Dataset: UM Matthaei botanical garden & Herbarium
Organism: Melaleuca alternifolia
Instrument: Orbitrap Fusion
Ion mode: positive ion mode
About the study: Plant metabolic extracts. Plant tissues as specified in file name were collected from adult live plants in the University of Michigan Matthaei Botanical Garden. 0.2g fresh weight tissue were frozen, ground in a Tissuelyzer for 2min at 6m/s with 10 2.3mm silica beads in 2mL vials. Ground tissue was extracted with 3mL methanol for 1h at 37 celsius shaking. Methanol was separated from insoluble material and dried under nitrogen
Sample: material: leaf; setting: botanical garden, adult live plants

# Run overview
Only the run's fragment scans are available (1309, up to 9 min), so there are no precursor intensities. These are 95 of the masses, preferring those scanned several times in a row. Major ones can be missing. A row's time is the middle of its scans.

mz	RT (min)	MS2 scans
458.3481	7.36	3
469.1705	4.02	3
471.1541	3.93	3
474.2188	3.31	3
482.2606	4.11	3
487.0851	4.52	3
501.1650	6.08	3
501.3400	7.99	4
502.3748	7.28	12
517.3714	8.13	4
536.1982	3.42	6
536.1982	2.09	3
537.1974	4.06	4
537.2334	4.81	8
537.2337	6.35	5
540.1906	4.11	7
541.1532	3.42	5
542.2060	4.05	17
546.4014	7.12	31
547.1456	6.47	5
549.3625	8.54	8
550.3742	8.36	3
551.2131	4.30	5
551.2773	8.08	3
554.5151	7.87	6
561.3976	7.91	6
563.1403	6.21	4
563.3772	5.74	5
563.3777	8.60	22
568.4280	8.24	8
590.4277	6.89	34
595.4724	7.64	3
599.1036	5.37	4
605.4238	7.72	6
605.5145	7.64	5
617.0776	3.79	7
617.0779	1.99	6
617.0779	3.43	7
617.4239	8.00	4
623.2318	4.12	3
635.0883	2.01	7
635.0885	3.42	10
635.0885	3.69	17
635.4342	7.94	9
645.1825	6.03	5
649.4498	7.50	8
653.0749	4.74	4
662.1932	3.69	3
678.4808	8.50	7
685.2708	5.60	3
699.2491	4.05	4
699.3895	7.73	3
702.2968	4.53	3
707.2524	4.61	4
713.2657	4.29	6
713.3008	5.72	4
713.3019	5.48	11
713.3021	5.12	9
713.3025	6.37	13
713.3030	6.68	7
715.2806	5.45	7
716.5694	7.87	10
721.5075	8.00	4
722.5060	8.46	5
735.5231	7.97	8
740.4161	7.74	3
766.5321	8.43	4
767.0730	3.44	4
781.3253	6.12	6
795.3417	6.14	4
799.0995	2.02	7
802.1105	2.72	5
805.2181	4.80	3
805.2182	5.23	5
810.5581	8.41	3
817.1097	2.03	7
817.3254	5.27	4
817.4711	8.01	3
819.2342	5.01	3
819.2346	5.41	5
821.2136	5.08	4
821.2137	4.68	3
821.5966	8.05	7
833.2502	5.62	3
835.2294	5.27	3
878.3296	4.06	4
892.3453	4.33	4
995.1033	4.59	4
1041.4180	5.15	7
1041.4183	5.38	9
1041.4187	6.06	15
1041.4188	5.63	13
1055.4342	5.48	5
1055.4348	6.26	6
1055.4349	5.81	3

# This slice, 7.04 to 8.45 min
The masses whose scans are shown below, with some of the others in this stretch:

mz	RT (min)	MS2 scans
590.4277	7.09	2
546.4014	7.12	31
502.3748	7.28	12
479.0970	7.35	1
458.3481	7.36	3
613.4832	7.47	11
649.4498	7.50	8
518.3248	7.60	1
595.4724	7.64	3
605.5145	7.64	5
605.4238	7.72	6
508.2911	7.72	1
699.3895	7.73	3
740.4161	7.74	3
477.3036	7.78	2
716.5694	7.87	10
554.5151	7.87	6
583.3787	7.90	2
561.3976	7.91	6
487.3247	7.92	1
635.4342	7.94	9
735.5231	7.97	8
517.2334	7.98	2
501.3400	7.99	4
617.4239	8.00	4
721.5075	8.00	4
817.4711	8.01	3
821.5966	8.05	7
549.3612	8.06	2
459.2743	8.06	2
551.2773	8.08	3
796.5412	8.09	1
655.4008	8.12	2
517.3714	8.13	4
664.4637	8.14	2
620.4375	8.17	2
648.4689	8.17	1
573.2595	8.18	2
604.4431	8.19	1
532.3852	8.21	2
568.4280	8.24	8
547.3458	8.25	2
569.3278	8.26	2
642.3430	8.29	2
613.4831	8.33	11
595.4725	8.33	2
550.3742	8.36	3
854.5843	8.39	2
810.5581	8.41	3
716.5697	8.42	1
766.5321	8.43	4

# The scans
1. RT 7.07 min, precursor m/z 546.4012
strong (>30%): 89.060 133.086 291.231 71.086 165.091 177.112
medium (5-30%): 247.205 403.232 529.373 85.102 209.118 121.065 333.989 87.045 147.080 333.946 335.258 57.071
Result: Tentatively CCCCCCCCCc1ccc(OCCOCCOCCOCCOCCOCCOCCO)cc1 or a related isomer (C29H52O8, [M+NH4]+).
Candidates for C29H52O8 [M+NH4]+, with the chance of each: CCCCCCCCCc1ccc(OCCOCCOCCOCCOCCOCCOCCO)cc1 0.22; CCCCCCC(C)(C)c1ccc(OCCOCCOCCOCCOCCOCCOCCO)cc1 0.18; none of these 0.60
Peak formulas, by exact mass: 57.071 = C4H9+; 71.086 = C5H11+; 85.102 = C6H13+; 87.045 = C4H7O2+; 121.065 = C8H9O+; 147.080 = C10H11O+; 165.091 = C10H13O2+; 209.118 = C12H17O3+; 247.205 = C17H27O+; 291.231 = C19H31O2+; 403.232 = C20H35O8+; 529.373 = C29H53O8+ loss of NH3

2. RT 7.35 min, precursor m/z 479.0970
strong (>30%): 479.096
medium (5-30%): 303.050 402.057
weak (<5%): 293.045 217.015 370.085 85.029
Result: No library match. Formula candidates: C25H19O10+, score 0.79. Top candidate: [M+H]+ of C25H18O10. Under C25H19O10+: fragments: 303.050 C15H11O7+, 293.045 C17H9O5+, 85.029 C4H5O2+.

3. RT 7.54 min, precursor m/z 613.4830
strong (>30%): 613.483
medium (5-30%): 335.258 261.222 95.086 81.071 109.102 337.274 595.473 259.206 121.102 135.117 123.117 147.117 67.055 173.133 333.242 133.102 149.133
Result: C39H65O5+; most likely C39H64O5 as [M+H]+. No structure assigned. Class: Glycerolipids.
Peak formulas, by exact mass: 67.055 = C5H7+; 81.071 = C6H9+; 95.086 = C7H11+; 109.102 = C8H13+; 121.102 = C9H13+; 123.117 = C9H15+; 133.102 = C10H13+; 135.117 = C10H15+; 147.117 = C11H15+; 149.133 = C11H17+; 173.133 = C13H17+; 259.206 = C18H27O+; 261.222 = C18H29O+; 333.242 = C21H33O3+; 335.258 = C21H35O3+; 337.274 = C21H37O3+; 595.473 = C39H63O4+ loss of H2O; 613.483 = C39H65O5+ precursor

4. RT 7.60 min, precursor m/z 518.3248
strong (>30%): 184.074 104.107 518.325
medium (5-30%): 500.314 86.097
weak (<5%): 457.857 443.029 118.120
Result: LPC 18:3, C26H48NO7P, [M+H]+; lysophosphatidylcholine by its class-specific fragments. Double-bond position and branching are not determined.
Peak formulas, by exact mass: 86.097 = C5H12N+; 104.107 = C5H14NO+; 184.074 = C5H15NO4P+; 500.314 = C26H47NO6P+ loss of H2O; 518.325 = C26H49NO7P+ precursor

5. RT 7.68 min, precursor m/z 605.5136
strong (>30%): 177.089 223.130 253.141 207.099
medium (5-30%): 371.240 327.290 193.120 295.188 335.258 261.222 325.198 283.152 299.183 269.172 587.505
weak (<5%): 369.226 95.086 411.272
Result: Composition C38H69O5+; not identified further. Much of the strong signal is not assigned to this ion.

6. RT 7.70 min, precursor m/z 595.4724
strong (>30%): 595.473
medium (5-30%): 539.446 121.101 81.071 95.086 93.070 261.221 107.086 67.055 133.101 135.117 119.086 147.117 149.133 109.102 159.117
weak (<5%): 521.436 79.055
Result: Composition C39H63O4+; not identified further. Class: Glycerolipids.
Peak formulas, by exact mass: 67.055 = C5H7+; 79.055 = C6H7+; 81.071 = C6H9+; 93.070 = C7H9+; 95.086 = C7H11+; 107.086 = C8H11+; 109.102 = C8H13+; 119.086 = C9H11+; 121.101 = C9H13+; 133.101 = C10H13+; 135.117 = C10H15+; 147.117 = C11H15+; 149.133 = C11H17+; 159.117 = C12H15+; 261.221 = C18H29O+; 521.436 = C36H57O2+ loss of C3H6O2; 539.446 = C36H59O3+ loss of C3H4O; 595.473 = C39H63O4+ precursor

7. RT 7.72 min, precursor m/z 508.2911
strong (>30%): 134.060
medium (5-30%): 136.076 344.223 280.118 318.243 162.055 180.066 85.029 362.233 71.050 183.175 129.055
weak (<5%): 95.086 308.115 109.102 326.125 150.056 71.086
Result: C27H42NO8+; most likely C27H41NO8 as [M+H]+. No structure assigned.
Candidates for C27H41NO8 [M+H]+, with the chance of each: CCCCCCCCCCCC(=O)NC(=Cc1ccc(OC2OC(C)C(O)C(O)C2O)cc1)C(=O)O (in silico) 0.19; none of these 0.81
Peak formulas, by exact mass: 71.050 = C4H7O+; 85.029 = C4H5O2+; 129.055 = C6H9O3+; 134.060 = C8H8NO+; 136.076 = C8H10NO+; 162.055 = C9H8NO2+; 180.066 = C9H10NO3+; 183.175 = C12H23O+; 280.118 = C14H18NO5+; 318.243 = C20H32NO2+; 344.223 = C21H30NO3+; 362.233 = C21H32NO4+

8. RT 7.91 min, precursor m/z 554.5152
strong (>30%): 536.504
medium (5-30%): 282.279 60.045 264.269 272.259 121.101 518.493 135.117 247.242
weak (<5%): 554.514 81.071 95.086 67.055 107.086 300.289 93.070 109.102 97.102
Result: Composition C34H68NO4+; not identified further. Class: Sphingolipids.
Peak formulas, by exact mass: 60.045 = C2H6NO+; 81.071 = C6H9+; 95.086 = C7H11+; 121.101 = C9H13+; 135.117 = C10H15+; 247.242 = C18H31+; 264.269 = C18H34N+; 272.259 = C16H34NO2+; 282.279 = C18H36NO+; 518.493 = C34H64NO2+ loss of 2 H2O; 536.504 = C34H66NO3+ loss of H2O; 554.514 = C34H68NO4+ precursor

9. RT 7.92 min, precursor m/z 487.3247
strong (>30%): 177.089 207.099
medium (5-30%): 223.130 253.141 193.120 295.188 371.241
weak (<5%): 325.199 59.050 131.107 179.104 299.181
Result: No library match. Formula candidates: C24H48NaO8+, score 0.31.

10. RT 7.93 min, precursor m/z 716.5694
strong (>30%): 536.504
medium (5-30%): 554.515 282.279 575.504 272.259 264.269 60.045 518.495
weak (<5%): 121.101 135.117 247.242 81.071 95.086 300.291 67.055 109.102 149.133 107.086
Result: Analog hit: HexCer 34:0;O4 | [M+H]+ | delta -18.0106 | -H2O. That gives C40H78NO9+. The link is tentative.
Peak formulas, by exact mass: 247.242 = C18H31+; 264.269 = C18H34N+; 272.259 = C16H34NO2+; 282.279 = C18H36NO+; 300.291 = C18H38NO2+; 518.495 = C34H64NO2+; 536.504 = C34H66NO3+

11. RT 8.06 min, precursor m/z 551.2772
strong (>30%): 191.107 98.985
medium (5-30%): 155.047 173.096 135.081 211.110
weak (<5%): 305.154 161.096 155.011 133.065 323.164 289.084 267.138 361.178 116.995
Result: C29H44O8P+; most likely C29H43O8P as [M+H]+. No structure assigned.
Candidates for C29H43O8P [M+H]+, with the chance of each: CCCCOP(=O)(OCCCC)OCC(O)COc1ccc(C(C)(C)c2ccc(OCC3CO3)cc2)cc1 (in silico) 0.20; none of these 0.80
Peak formulas, by exact mass: 98.985 = H4O4P+; 135.081 = C9H11O+; 155.047 = C4H12O4P+; 173.096 = C12H13O+; 191.107 = C12H15O2+; 211.110 = C8H20O4P+

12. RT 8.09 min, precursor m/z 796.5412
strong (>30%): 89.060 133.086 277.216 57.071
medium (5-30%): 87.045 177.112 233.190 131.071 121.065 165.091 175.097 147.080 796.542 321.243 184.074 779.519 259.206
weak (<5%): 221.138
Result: C40H78NO14+; most likely C40H74O14 as [M+NH4]+. No structure assigned. Class: Benzene and substituted derivatives.
Candidates for C40H74O14 [M+NH4]+, with the chance of each: Triton X-100.13, CC(C)(C)CC(C)(C)c1ccc(OCCOCCOCCOCCOCCOCCOCCOCCOCCOCCOCCOCCOCCO)cc1 0.48; CCCCCCCCc1ccc(OCCOCCOCCOCCOCCOCCOCCOCCOCCOCCOCCOCCOCCO)cc1 0.15; none of these 0.37
Peak formulas, by exact mass: 57.071 = C4H9+; 87.045 = C4H7O2+; 89.060 = C4H9O2+; 121.065 = C8H9O+; 131.071 = C6H11O3+; 133.086 = C6H13O3+; 147.080 = C10H11O+; 165.091 = C10H13O2+; 175.097 = C8H15O4+; 177.112 = C8H17O4+; 221.138 = C10H21O5+; 233.190 = C16H25O+; 259.206 = C18H27O+; 277.216 = C18H29O2+; 321.243 = C20H33O3+; 779.519 = C40H75O14+ loss of NH3; 796.542 = C40H78NO14+ precursor

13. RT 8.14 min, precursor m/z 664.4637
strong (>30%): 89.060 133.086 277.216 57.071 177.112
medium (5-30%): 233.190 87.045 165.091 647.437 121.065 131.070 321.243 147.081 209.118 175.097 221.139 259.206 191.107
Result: Level 3: related to the [M+NH4]+ ion of Nonoxynol-9, CCCCCCCCCc1ccc(OCCOCCOCCOCCOCCOCCOCCOCCOCCO)cc1, with +CH2O (+30.0106 Da). Formula C34H62O11, [M+NH4]+. Treat the relationship as a lead only.
Peak formulas, by exact mass: 57.071 = C4H9+; 87.045 = C4H7O2+; 89.060 = C4H9O2+; 121.065 = C8H9O+; 131.070 = C6H11O3+; 133.086 = C6H13O3+; 147.081 = C10H11O+; 165.091 = C10H13O2+; 175.097 = C8H15O4+; 177.112 = C8H17O4+; 191.107 = C12H15O2+; 209.118 = C12H17O3+; 221.139 = C10H21O5+; 277.216 = C18H29O2+; 321.243 = C20H33O3+; 647.437 = C34H63O11+ loss of NH3

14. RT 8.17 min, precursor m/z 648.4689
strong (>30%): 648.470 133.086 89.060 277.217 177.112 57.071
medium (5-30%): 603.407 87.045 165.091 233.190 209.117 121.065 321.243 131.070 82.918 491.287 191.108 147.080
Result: C34H66NO10+; most likely C34H62O10 as [M+NH4]+. No structure assigned. Class: Benzene and substituted derivatives.
Candidates for C34H62O10 [M+NH4]+, with the chance of each: CCOCCOCCOCCOCCOCCOCCOCCOCCOCCOc1ccc(C(C)(C)CC(C)(C)C)cc1 (in silico) 0.19; none of these 0.81
Peak formulas, by exact mass: 57.071 = C4H9+; 87.045 = C4H7O2+; 121.065 = C8H9O+; 131.070 = C6H11O3+; 147.080 = C10H11O+; 165.091 = C10H13O2+; 209.117 = C12H17O3+; 233.190 = C16H25O+; 277.217 = C18H29O2+; 321.243 = C20H33O3+; 491.287 = C24H43O10+; 648.470 = C34H66NO10+ precursor

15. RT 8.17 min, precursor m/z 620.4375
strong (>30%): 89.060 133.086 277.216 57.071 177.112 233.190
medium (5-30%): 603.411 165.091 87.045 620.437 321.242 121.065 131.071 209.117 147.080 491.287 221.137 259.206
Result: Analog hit: Nonoxynol-9 | CCCCCCCCCc1ccc(OCCOCCOCCOCCOCCOCCOCCOCCOCCO)cc1 | [M+NH4]+ | delta -14.0157 | -CH2. Formula C32H58O10, [M+NH4]+. Likely change: one CH2 fewer (demethylated form or lower homolog). The scaffold is a hypothesis.
Peak formulas, by exact mass: 57.071 = C4H9+; 87.045 = C4H7O2+; 89.060 = C4H9O2+; 121.065 = C8H9O+; 131.071 = C6H11O3+; 133.086 = C6H13O3+; 147.080 = C10H11O+; 165.091 = C10H13O2+; 177.112 = C8H17O4+; 209.117 = C12H17O3+; 233.190 = C16H25O+; 259.206 = C18H27O+; 277.216 = C18H29O2+; 321.242 = C20H33O3+; 491.287 = C24H43O10+; 603.411 = C32H59O10+ loss of NH3; 620.437 = C32H62NO10+ precursor

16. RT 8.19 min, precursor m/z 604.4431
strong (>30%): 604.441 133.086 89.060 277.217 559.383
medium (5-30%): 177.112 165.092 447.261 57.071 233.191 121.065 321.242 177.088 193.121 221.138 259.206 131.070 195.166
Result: C32H62NO9+; most likely C32H58O9 as [M+NH4]+. No structure assigned. Class: Benzene and substituted derivatives.
Candidates for C32H58O9 [M+NH4]+, with the chance of each: CCOCCOCCOCCOCCOCCOCCOCCOCCOc1ccc(C(C)(C)CC(C)(C)C)cc1 (in silico) 0.18; none of these 0.82
Peak formulas, by exact mass: 57.071 = C4H9+; 121.065 = C8H9O+; 131.070 = C6H11O3+; 165.092 = C10H13O2+; 233.191 = C16H25O+; 259.206 = C18H27O+; 277.217 = C18H29O2+; 321.242 = C20H33O3+; 447.261 = C22H39O9+; 559.383 = C30H55O9+ loss of C2H7N; 604.441 = C32H62NO9+ precursor

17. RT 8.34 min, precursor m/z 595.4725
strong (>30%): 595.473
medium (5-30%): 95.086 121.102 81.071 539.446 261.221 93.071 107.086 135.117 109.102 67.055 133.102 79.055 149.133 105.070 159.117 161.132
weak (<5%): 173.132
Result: Composition C39H63O4+; not identified further. Class: Glycerolipids.
Peak formulas, by exact mass: 67.055 = C5H7+; 79.055 = C6H7+; 81.071 = C6H9+; 93.071 = C7H9+; 95.086 = C7H11+; 105.070 = C8H9+; 107.086 = C8H11+; 109.102 = C8H13+; 121.102 = C9H13+; 133.102 = C10H13+; 135.117 = C10H15+; 149.133 = C11H17+; 159.117 = C12H15+; 161.132 = C12H17+; 173.132 = C13H17+; 261.221 = C18H29O+; 539.446 = C36H59O3+ loss of C3H4O; 595.473 = C39H63O4+ precursor

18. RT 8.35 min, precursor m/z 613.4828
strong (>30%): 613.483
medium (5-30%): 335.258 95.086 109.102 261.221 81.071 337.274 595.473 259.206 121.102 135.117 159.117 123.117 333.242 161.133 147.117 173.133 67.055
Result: Composition C39H65O5+; not identified further. Class: Glycerolipids.
Peak formulas, by exact mass: 67.055 = C5H7+; 81.071 = C6H9+; 95.086 = C7H11+; 109.102 = C8H13+; 121.102 = C9H13+; 123.117 = C9H15+; 135.117 = C10H15+; 147.117 = C11H15+; 159.117 = C12H15+; 161.133 = C12H17+; 173.133 = C13H17+; 259.206 = C18H27O+; 261.221 = C18H29O+; 333.242 = C21H33O3+; 335.258 = C21H35O3+; 337.274 = C21H37O3+; 595.473 = C39H63O4+ loss of H2O; 613.483 = C39H65O5+ precursor

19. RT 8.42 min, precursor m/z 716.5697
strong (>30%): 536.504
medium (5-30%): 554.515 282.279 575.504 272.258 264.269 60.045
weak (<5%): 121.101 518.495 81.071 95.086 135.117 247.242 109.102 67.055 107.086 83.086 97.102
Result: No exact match. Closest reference: HexCer 34:0;O4 ([M+H]+ 734.5777), shifted by -18.0106 (-H2O). That gives C40H78NO9+. The formula is firmer than the structure.
Peak formulas, by exact mass: 247.242 = C18H31+; 264.269 = C18H34N+; 272.258 = C16H34NO2+; 282.279 = C18H36NO+; 518.495 = C34H64NO2+; 536.504 = C34H66NO3+

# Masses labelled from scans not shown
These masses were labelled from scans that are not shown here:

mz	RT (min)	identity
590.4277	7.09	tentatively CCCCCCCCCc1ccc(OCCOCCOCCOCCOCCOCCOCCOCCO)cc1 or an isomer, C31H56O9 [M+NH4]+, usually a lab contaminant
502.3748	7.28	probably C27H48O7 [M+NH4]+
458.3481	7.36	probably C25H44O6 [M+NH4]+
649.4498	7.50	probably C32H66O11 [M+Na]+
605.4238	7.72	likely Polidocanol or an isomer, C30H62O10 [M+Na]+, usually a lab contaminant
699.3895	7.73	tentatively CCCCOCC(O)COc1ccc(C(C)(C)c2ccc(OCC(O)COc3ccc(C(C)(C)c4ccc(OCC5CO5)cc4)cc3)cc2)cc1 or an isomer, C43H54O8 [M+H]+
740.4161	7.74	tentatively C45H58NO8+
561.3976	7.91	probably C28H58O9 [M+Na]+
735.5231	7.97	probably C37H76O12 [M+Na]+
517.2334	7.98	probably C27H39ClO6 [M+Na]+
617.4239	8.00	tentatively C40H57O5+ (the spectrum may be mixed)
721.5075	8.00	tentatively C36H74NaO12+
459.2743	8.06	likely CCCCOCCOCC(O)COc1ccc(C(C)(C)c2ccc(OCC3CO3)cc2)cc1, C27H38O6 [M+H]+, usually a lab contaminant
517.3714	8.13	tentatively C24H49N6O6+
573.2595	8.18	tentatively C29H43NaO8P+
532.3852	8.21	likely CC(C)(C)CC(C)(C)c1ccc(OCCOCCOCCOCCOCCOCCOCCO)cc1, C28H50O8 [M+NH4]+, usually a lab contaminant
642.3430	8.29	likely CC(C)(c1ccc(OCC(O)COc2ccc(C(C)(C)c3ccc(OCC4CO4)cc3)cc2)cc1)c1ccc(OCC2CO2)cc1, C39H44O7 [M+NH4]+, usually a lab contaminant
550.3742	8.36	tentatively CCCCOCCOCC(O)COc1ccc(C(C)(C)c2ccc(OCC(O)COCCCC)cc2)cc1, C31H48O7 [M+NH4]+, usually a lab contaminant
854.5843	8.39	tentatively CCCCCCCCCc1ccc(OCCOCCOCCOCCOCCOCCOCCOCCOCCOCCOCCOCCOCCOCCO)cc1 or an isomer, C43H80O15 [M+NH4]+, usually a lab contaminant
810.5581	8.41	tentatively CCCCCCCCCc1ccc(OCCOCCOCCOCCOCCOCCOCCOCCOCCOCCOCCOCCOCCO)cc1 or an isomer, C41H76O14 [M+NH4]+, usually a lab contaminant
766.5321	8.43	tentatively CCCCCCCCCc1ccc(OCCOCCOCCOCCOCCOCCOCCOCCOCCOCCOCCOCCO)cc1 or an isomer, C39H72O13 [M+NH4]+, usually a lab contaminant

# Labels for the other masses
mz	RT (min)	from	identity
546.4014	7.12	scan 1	tentatively CCCCCCCCCc1ccc(OCCOCCOCCOCCOCCOCCOCCO)cc1 or an isomer, C29H52O8 [M+NH4]+, usually a lab contaminant
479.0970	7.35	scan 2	unassigned
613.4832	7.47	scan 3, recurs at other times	probably C39H64O5 [M+H]+ (perhaps background, or a peak's tail)
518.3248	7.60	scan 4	LPC 18:3, C26H48NO7P [M+H]+
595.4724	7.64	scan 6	C39H63O4+
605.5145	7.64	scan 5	probably C38H69O5+ (the spectrum may be mixed)
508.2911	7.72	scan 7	probably C27H41NO8 [M+H]+
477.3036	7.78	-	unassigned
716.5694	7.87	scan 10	C40H78NO9+
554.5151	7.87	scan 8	C34H68NO4+
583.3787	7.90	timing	probably [M+2Na-H]+ of the molecule that gives 561.3976 (C28H58O9)
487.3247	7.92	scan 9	unassigned
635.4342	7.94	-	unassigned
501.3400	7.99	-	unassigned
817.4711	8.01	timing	probably [M+K]+ of the molecule that gives 796.5412 (C40H74O14), in a PEG-type series, so probably a contaminant
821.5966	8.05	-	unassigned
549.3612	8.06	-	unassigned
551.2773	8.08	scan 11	probably C29H43O8P [M+H]+
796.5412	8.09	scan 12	probably C40H74O14 [M+NH4]+, in a PEG-type series, so probably a contaminant
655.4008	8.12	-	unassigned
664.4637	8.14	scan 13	probably C34H62O11 [M+NH4]+, in a PEG-type series, so probably a contaminant
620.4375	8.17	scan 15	probably C32H58O10 [M+NH4]+, in a PEG-type series, so probably a contaminant
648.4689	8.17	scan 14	probably C34H62O10 [M+NH4]+
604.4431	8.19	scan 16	probably C32H58O9 [M+NH4]+
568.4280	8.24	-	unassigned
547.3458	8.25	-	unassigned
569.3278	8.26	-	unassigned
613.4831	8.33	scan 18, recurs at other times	C39H65O5+ (perhaps background, or a peak's tail)
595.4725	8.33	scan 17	C39H63O4+
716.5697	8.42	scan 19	C40H78NO9+

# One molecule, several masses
- At 7.91 min, 2 masses probably come from one molecule, C28H58O9: 561.3976 [M+Na]+ and 583.3787 [M+2Na-H]+.
- At 8.09 min, 2 masses probably come from one molecule, C40H74O14, in a PEG-type series, so probably a contaminant: 796.5412 [M+NH4]+ and 817.4711 [M+K]+.